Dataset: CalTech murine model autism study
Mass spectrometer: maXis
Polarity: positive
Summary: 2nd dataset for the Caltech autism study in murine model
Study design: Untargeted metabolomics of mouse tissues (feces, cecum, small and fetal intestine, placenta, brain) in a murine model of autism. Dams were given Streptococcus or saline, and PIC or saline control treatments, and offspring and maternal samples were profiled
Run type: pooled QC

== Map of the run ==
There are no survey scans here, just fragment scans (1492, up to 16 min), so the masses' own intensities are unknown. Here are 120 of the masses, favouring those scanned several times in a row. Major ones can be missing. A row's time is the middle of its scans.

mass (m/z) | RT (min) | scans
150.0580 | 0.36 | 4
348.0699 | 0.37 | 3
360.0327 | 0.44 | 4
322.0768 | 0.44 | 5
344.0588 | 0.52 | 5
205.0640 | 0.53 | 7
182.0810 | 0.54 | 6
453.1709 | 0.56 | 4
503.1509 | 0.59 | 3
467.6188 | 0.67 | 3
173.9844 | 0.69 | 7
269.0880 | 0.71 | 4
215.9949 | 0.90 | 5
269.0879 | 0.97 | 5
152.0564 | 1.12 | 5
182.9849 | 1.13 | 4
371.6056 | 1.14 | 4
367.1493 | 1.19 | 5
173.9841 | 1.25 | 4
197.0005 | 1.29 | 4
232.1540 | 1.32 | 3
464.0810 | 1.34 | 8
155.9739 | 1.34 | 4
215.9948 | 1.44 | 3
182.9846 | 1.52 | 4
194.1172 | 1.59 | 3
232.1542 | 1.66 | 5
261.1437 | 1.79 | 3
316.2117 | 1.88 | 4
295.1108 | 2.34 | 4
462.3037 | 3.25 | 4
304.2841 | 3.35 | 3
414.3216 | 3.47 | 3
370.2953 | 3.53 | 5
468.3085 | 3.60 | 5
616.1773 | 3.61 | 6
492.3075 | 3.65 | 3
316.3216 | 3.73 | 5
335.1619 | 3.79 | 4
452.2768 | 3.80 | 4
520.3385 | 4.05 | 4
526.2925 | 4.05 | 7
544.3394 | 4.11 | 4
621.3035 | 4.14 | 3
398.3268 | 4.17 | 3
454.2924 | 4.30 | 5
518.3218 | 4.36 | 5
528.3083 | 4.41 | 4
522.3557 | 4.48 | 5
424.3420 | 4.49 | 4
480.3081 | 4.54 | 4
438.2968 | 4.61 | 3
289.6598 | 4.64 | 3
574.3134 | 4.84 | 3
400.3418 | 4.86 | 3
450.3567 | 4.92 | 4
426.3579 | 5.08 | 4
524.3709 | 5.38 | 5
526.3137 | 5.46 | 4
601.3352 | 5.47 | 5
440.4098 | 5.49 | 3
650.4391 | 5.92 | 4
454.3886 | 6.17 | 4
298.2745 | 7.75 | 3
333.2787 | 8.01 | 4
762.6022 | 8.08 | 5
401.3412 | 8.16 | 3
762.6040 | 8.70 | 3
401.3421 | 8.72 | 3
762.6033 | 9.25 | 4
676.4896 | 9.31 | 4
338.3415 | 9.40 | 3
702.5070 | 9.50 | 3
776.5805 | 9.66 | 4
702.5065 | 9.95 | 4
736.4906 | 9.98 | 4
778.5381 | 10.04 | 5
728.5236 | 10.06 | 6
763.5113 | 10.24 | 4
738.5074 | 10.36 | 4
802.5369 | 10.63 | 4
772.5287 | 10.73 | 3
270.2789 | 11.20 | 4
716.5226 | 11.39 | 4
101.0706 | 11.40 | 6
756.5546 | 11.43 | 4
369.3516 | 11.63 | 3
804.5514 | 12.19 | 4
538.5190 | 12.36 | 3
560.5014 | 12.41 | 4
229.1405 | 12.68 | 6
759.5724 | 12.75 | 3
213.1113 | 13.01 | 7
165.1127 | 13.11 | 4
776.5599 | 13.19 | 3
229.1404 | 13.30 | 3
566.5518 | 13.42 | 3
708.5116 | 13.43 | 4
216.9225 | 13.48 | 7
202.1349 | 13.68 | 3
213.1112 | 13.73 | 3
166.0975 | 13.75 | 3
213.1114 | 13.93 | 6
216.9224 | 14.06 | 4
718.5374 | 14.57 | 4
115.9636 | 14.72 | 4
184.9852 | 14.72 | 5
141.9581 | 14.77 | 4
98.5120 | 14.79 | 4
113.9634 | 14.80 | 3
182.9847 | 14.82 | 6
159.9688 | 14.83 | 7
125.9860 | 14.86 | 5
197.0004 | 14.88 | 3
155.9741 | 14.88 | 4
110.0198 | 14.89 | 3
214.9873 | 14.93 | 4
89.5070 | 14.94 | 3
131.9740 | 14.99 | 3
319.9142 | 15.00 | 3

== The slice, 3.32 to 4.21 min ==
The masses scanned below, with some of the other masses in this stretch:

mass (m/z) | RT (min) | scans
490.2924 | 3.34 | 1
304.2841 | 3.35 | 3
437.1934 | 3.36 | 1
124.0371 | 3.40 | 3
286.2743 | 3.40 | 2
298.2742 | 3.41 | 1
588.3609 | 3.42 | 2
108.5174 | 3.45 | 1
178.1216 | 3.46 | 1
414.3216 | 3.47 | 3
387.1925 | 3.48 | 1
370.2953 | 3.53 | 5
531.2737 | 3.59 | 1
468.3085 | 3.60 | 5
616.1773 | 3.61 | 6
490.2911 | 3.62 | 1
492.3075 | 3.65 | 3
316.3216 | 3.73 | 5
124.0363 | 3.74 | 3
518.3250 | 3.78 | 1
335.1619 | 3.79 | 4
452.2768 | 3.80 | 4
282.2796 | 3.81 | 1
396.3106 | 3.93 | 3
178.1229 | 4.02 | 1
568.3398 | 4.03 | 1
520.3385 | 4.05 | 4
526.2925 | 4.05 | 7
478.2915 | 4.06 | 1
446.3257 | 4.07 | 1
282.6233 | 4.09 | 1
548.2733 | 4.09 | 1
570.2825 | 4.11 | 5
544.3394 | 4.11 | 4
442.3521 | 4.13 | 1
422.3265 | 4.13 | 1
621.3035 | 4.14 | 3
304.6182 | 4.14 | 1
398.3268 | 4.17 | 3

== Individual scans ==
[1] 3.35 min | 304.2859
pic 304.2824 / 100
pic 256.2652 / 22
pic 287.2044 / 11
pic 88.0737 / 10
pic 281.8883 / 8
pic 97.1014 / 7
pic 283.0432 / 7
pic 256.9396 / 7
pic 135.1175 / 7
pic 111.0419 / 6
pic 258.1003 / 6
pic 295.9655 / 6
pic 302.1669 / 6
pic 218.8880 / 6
Tentative composition C17H38NO3+. A better scan would help confirm this.

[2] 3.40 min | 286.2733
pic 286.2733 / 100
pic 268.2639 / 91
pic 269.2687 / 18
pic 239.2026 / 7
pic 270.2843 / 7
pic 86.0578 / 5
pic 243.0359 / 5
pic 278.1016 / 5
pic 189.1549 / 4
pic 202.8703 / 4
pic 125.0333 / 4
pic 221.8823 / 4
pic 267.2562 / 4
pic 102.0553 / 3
Ion formula C17H36NO2+; adduct and structure open. A better scan would help confirm this.
Annotated peaks:
268.2639: C17H34NO+ loss of H2O
286.2733: precursor

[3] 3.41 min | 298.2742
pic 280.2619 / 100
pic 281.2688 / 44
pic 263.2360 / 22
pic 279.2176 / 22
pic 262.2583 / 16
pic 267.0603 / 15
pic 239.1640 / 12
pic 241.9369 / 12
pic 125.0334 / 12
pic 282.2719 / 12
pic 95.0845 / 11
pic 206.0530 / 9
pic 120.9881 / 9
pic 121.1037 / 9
Ion formula C18H36NO2+; adduct and structure open.

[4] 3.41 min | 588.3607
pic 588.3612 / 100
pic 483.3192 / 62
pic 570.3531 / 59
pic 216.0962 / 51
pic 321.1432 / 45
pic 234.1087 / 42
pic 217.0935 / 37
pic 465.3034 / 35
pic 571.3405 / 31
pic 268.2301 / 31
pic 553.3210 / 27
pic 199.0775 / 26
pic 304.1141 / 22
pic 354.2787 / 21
C27H50N5O9+; most likely C27H49N5O9 as [M+H]+. No structure assigned.
Annotated peaks:
216.0962: C8H14N3O4+
217.0935: C7H13N4O4+
234.1087: C8H16N3O5+
304.1141: C11H18N3O7+
321.1432: C16H21N2O5+
354.2787: C24H36NO+
483.3192: C24H43N4O6+ loss of C3H7NO3
553.3210: C27H45N4O8+ loss of H2O + NH3
588.3612: precursor
Ranked candidates for C27H49N5O9 [M+H]+:
CCCCCCCCCCCCCC(=O)NCC(=O)NC(CO)C(=O)NC(CCC(N)=O)C(=O)NC(CO)C(=O)O (in silico) 10%
other 90%

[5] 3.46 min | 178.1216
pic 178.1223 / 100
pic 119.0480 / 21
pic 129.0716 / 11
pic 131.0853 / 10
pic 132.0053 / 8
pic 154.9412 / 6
Tentative composition C11H16NO+. A better scan would help confirm this.
Annotated peaks:
119.0480: C8H7O+ loss of C3H9N
131.0853: C10H11+ loss of CH5NO
178.1223: precursor

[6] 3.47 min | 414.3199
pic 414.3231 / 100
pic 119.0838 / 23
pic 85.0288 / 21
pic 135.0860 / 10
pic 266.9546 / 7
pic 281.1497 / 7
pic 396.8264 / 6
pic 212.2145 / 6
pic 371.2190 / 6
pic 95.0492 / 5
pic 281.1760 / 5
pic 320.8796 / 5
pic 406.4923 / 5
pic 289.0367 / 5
Small ions: 95.0492 C6H7O+, 85.0288 C4H5O2+.

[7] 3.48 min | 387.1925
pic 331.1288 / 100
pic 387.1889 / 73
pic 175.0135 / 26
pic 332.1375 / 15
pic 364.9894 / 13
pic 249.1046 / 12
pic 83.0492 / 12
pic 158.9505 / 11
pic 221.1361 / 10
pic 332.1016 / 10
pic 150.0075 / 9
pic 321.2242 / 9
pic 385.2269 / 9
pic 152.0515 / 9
Tentative composition C21H27N2O5+.
Annotated peaks:
83.0492: C5H7O+
331.1288: C17H19N2O5+ loss of C4H8
332.1375: C17H20N2O5+•
387.1889: precursor

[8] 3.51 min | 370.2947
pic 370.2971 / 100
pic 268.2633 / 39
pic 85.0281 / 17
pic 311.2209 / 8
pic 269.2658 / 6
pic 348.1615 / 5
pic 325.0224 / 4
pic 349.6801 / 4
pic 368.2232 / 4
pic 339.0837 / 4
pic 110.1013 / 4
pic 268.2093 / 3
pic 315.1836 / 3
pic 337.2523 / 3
Formula candidates: C21H40NO4+, score 0.11. Losses from the precursor: C3H9N to 311.2209. Small ions: 85.0281 C4H5O2+.

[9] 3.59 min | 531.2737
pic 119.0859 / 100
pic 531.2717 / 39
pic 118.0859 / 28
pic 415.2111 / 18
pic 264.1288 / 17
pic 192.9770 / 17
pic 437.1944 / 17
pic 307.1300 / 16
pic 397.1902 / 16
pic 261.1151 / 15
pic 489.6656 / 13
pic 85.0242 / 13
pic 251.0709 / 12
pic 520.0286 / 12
Small ions: 119.0859 C9H11+, 118.0859 C5H12NO2+.

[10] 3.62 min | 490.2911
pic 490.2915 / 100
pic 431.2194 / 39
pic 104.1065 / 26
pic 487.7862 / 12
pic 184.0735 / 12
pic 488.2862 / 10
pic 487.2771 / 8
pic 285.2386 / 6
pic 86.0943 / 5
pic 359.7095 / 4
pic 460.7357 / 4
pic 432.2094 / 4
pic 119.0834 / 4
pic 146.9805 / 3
Ion formula C22H46NNaO7P+; adduct and structure open.

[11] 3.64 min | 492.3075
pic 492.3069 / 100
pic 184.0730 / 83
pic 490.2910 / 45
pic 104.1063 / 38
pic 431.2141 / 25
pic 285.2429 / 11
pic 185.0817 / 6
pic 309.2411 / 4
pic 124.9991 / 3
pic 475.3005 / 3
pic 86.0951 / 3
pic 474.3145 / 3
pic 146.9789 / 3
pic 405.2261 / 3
A weak lead: LPC 16:2, C24H46NO7P, [M+H]+.
Annotated peaks:
104.1063: C5H14NO+
184.0730: C5H15NO4P+
285.2429: C17H33O3+
309.2411: C19H33O3+ loss of C5H14NO4P
492.3069: precursor

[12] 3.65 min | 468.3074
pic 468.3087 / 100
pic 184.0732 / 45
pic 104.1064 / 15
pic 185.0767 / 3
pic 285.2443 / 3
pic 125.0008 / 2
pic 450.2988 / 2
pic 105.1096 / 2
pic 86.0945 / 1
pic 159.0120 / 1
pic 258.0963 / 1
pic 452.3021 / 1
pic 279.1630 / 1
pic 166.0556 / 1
LPC 14:0, C22H46NO7P, [M+H]+; lysophosphatidylcholine by its class-specific fragments.
Annotated peaks:
104.1064: C5H14NO+
184.0732: C5H15NO4P+
450.2988: C22H45NO6P+ loss of H2O
468.3087: precursor

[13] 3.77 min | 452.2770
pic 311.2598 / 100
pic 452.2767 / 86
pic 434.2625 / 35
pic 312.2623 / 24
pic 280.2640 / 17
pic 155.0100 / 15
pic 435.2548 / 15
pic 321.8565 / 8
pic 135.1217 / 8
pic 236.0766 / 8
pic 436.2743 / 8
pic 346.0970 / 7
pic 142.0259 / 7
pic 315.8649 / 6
LPE 16:1, C21H42NO7P, [M+H]+; lysophosphatidylethanolamine by its class-specific fragments.
Annotated peaks:
142.0259: C2H9NO4P+
155.0100: C3H8O5P+
280.2640: C18H34NO+ loss of C3H9O6P
452.2767: precursor

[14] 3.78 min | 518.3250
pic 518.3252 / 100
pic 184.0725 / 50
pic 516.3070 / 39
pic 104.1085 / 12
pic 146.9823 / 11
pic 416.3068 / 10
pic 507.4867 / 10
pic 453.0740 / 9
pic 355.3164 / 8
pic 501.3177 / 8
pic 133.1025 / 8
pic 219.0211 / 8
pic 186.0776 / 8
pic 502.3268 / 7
C26H49NO7P+; most likely C26H48NO7P as [M+H]+. No structure assigned.

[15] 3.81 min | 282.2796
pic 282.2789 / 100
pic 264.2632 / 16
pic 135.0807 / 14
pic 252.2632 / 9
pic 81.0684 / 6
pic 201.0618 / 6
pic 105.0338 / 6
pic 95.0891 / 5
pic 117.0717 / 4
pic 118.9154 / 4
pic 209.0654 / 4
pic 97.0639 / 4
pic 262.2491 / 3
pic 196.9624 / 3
Tentative composition C18H36NO+.

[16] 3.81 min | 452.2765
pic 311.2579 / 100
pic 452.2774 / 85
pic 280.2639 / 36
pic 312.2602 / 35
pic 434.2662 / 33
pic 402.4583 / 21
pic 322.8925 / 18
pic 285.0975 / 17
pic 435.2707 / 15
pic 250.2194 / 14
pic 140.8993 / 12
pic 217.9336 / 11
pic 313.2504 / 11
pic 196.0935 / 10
Level 3: LPE 16:1 | C21H42NO7P | [M+H]+.
Annotated peaks:
280.2639: C18H34NO+ loss of C3H9O6P
311.2579: C19H35O3+ loss of C2H8NO4P
434.2662: C21H41NO6P+ loss of H2O
452.2774: precursor

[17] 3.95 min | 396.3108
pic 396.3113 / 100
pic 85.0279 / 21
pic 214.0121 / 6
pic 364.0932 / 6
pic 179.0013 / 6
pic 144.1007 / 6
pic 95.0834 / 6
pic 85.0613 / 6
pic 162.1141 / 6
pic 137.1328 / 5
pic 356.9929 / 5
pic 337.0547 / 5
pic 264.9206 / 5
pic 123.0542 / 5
acylcarnitine; CAR 16:2; C23H41NO4; [M+H]+.
Annotated peaks:
85.0279: C4H5O2+
137.1328: C10H17+
144.1007: C7H14NO2+
396.3113: precursor

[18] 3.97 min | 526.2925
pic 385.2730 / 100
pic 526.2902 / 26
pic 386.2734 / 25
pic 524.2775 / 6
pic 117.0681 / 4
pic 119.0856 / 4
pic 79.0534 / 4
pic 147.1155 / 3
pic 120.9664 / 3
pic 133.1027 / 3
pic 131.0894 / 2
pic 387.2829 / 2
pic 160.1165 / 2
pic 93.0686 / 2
Level 3: LPE 22:6 | C27H44NO7P | [M+H]+.
Annotated peaks:
119.0856: C9H11+
385.2730: C25H37O3+ loss of C2H8NO4P
526.2902: precursor

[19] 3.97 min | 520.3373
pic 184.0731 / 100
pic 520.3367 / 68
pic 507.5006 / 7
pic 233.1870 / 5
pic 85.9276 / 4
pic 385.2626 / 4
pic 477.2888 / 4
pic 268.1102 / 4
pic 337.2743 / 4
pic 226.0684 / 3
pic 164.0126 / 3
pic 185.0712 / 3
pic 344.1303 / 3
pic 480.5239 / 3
A weak lead: LPC 18:2, C26H50NO7P, [M+H]+.
Annotated peaks:
184.0731: C5H15NO4P+
520.3367: precursor

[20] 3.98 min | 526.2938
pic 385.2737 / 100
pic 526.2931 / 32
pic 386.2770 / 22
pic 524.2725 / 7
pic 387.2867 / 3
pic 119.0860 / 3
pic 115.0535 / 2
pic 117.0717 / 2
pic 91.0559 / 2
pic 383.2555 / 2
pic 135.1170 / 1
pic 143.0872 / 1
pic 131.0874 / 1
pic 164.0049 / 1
Fragments are those of a lysophosphatidylethanolamine. Mass fits LPE 22:6, C27H44NO7P, as [M+H]+. Double-bond position and branching are not determined.
Annotated peaks:
385.2737: C25H37O3+ loss of C2H8NO4P
526.2931: precursor

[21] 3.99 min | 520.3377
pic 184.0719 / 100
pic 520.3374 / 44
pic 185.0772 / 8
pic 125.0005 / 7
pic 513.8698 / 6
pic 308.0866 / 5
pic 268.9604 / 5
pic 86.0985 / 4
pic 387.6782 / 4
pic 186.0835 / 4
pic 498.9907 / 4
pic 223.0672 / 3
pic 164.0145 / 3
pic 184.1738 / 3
A weak lead: LPC 18:2, C26H50NO7P, [M+H]+.
Annotated peaks:
125.0005: C2H6O4P+
184.0719: C5H15NO4P+
520.3374: precursor

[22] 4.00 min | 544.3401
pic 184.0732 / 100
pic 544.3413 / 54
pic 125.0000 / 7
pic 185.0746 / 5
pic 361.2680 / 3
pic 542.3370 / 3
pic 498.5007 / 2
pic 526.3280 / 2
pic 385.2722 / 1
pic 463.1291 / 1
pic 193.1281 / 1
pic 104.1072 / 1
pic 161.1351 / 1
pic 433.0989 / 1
C28H51NO7P+; most likely C28H50NO7P as [M+H]+. No structure assigned. Likely class: Glycerophospholipids.
Annotated peaks:
125.0000: C2H6O4P+
184.0732: C5H15NO4P+

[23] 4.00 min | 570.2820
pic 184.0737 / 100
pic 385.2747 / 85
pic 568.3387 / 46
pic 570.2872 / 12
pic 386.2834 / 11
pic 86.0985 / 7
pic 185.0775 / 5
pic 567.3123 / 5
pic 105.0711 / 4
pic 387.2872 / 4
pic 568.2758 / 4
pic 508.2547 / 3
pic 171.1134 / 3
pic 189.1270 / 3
C28H45NO9P+; most likely C28H44NO9P as [M+H]+. No structure assigned. Likely class: Glycerophospholipids.
Annotated peaks:
184.0737: C5H15NO4P+
385.2747: C25H37O3+ loss of C3H8NO6P
570.2872: precursor

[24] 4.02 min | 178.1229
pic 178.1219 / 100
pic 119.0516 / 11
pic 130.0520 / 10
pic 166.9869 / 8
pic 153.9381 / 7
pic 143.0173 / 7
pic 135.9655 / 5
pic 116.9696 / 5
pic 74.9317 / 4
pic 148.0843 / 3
Ion formula C11H16NO+; adduct and structure open. A better scan would help confirm this.

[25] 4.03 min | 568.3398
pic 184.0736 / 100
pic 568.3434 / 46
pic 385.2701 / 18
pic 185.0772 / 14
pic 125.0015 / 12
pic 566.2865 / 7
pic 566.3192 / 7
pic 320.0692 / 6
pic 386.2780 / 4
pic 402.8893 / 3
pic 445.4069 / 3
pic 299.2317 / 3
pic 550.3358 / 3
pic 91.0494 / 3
A weak lead: LPC 22:6, C30H50NO7P, [M+H]+. A better scan would help confirm this.
Annotated peaks:
184.0736: C5H15NO4P+
385.2701: C18H42O6P+ loss of C12H9NO
568.3434: precursor

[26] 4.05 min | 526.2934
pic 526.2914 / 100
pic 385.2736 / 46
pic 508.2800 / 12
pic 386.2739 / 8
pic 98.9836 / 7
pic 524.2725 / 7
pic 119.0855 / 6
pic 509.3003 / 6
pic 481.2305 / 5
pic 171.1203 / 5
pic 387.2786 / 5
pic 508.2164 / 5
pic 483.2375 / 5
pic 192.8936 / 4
[M+H]+ of LPE 22:6, C27H44NO7P (rule-based lipid annotation).
Annotated peaks:
98.9836: H4O4P+
119.0855: C9H11+
385.2736: C25H37O3+ loss of C2H8NO4P
508.2800: C27H43NO6P+ loss of H2O
526.2914: precursor

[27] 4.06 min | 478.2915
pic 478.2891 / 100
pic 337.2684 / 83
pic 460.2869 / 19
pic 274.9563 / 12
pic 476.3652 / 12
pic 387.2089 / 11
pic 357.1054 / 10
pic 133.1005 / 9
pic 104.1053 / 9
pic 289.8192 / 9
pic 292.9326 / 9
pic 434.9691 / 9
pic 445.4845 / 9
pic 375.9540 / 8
Tentative composition C23H45NO7P+.

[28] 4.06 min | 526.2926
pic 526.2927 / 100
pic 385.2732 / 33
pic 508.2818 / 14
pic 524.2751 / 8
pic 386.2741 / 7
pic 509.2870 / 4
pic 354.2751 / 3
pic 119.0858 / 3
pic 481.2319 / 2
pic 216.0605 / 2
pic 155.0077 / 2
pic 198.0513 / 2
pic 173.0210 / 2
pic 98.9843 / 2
[M+H]+ of LPE 22:6, C27H44NO7P (rule-based lipid annotation). Double-bond position and branching are not determined.
Annotated peaks:
98.9843: H4O4P+
119.0858: C9H11+
173.0210: C3H10O6P+
198.0513: C5H13NO5P+
385.2732: C25H37O3+ loss of C2H8NO4P
481.2319: C25H38O7P+ loss of C2H7N
508.2818: C27H43NO6P+ loss of H2O
526.2927: precursor

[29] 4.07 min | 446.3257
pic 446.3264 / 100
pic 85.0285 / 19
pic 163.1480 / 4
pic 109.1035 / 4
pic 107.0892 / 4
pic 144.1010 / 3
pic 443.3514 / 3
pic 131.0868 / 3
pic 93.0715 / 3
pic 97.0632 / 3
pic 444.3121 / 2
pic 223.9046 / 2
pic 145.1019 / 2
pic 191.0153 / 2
Ion formula C27H44NO4+; adduct and structure open.

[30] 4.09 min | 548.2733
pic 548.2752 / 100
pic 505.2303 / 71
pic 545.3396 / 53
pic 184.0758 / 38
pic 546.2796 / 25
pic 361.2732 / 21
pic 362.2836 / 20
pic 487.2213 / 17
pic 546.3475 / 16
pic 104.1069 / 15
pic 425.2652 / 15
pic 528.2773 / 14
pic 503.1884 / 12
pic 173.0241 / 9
Elutes with scan 18, and together they fit one molecule, C27H44NO7P, as [M+H]+ there and [M+Na]+ here. So this ion is probably C27H44NNaO7P+.
Annotated peaks:
104.1069: C5H14NO+
184.0758: C12H10NO+
361.2732: C23H37O3+ loss of C4H7NNaO4P
362.2836: C26H36N+
487.2213: C25H37NaO6P+ loss of C2H7NO
505.2303: C25H39NaO7P+ loss of C2H5N
548.2752: precursor

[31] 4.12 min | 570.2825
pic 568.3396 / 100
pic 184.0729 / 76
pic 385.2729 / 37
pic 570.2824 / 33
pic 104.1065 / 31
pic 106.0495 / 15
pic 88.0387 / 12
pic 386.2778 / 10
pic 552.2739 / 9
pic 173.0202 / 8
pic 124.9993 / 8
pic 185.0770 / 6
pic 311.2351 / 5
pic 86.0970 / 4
Ion formula C28H45NO9P+; adduct and structure open. Likely class: Glycerophospholipids.
Annotated peaks:
86.0970: C5H12N+
88.0387: C3H6NO2+
104.1065: C5H14NO+
106.0495: C3H8NO3+
124.9993: C2H6O4P+
173.0202: C3H10O6P+
184.0729: C5H15NO4P+
385.2729: C25H37O3+ loss of C3H8NO6P
552.2739: C28H43NO8P+ loss of H2O
570.2824: precursor

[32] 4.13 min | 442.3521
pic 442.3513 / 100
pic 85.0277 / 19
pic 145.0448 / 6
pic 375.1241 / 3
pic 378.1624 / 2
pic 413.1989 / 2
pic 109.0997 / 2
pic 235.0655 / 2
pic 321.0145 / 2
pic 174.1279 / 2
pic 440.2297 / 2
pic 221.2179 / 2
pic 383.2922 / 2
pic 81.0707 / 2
Small ions: 174.1279 C12H16N+, 85.0277 C4H5O2+.

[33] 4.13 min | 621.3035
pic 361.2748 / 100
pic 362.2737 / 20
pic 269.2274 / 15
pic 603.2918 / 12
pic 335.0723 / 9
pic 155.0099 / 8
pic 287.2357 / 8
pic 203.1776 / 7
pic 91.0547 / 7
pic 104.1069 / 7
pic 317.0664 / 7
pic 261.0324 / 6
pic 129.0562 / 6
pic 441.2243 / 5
Likely the lipid LPI 20:4 (C29H49O12P, [M+H]+).
Annotated peaks:
91.0547: C7H7+
155.0099: C3H8O5P+
287.2357: C20H31O+
317.0664: C16H13O7+
335.0723: C9H20O11P+
361.2748: C23H37O3+
603.2918: C29H48O11P+ loss of H2O

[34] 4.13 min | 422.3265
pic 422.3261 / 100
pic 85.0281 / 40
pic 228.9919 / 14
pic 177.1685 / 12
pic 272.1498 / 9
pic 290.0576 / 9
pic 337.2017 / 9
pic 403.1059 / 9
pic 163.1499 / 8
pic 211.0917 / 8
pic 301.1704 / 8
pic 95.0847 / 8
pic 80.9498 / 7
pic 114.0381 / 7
Tentative composition C25H44NO4+.

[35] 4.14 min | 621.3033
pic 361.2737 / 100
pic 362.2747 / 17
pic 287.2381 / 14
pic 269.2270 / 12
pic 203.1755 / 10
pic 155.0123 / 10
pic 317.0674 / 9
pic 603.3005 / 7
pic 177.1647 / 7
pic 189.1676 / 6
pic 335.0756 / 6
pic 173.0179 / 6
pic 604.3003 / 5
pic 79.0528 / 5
A weak lead: LPI 20:4, C29H49O12P, [M+H]+. A better scan would help confirm this.
Annotated peaks:
269.2270: C20H29+
335.0756: C16H15O8+
361.2737: C23H37O3+

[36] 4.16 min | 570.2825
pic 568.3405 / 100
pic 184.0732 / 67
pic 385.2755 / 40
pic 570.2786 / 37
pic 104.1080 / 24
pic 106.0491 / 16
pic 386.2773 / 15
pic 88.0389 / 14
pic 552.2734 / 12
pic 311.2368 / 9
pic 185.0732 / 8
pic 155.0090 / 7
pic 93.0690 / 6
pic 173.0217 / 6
Ion formula C28H45NO9P+; adduct and structure open. Likely class: Glycerophospholipids.
Annotated peaks:
88.0389: C3H6NO2+
93.0690: C7H9+
106.0491: C3H8NO3+
155.0090: C3H8O5P+
184.0732: C5H15NO4P+
311.2368: C22H31O+
552.2734: C28H43NO8P+ loss of H2O
570.2786: precursor

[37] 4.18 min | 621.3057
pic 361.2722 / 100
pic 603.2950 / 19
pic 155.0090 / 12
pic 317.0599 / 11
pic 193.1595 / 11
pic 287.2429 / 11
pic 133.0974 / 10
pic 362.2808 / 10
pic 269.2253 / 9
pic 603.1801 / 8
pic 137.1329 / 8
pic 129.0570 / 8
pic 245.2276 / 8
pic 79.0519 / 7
A weak lead: LPI 20:4, C29H49O12P, [M+H]+. A better scan would help confirm this.
Annotated peaks:
137.1329: C10H17+
155.0090: C3H8O5P+
269.2253: C20H29+
361.2722: C23H37O3+
362.2808: C23H38O3+•
603.2950: C29H48O11P+ loss of H2O

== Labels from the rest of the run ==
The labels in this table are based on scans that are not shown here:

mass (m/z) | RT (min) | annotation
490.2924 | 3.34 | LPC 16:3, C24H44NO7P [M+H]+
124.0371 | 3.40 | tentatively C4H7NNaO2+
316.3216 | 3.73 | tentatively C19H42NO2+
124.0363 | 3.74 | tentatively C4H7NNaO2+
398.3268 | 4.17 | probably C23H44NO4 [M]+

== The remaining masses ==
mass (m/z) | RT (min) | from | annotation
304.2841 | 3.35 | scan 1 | tentatively C17H38NO3+
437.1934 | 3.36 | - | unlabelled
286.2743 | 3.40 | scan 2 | probably C17H36NO2+
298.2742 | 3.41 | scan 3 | probably C18H36NO2+
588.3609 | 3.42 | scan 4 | probably C27H49N5O9 [M+H]+
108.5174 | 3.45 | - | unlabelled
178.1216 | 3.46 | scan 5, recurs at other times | tentatively C11H16NO+ (perhaps background, or a peak's tail)
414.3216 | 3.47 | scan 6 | unlabelled
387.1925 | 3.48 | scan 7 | tentatively C21H27N2O5+
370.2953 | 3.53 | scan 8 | unlabelled
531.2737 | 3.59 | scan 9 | unlabelled
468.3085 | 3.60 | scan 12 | LPC 14:0, C22H46NO7P [M+H]+
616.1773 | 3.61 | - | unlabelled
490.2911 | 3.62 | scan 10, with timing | probably [M+Na]+ of the molecule that gives 468.3085 (LPC 14:0)
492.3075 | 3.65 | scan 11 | tentatively LPC 16:2, C24H46NO7P [M+H]+
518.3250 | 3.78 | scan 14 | probably C26H48NO7P [M+H]+
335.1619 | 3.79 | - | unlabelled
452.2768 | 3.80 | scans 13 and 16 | LPE 16:1, C21H42NO7P [M+H]+
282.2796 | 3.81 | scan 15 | tentatively C18H36NO+
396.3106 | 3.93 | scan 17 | CAR 16:2, C23H41NO4 [M+H]+
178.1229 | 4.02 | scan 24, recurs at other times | probably C11H16NO+ (perhaps background, or a peak's tail)
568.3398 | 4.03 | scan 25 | tentatively LPC 22:6, C30H50NO7P [M+H]+
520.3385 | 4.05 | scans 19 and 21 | tentatively LPC 18:2, C26H50NO7P [M+H]+
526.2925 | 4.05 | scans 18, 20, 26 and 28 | LPE 22:6, C27H44NO7P [M+H]+
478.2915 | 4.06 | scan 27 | tentatively C23H45NO7P+
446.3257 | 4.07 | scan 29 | probably C27H44NO4+
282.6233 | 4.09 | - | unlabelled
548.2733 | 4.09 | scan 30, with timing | probably [M+Na]+ of the molecule that gives 526.2925 (LPE 22:6)
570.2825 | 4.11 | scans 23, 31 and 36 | probably C28H44NO9P [M+H]+
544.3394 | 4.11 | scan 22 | probably C28H50NO7P [M+H]+
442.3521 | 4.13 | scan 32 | unlabelled
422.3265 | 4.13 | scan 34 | tentatively C25H44NO4+
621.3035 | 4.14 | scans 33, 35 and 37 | likely LPI 20:4, C29H49O12P [M+H]+
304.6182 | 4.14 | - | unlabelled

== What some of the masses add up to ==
- At 3.60 min, 2 masses probably come from one molecule, LPC 14:0 (C22H46NO7P): 468.3085 [M+H]+ and 490.2911 [M+Na]+.
- At 4.05 min, 2 masses probably come from one molecule, LPE 22:6 (C27H44NO7P): 526.2925 [M+H]+ and 548.2733 [M+Na]+.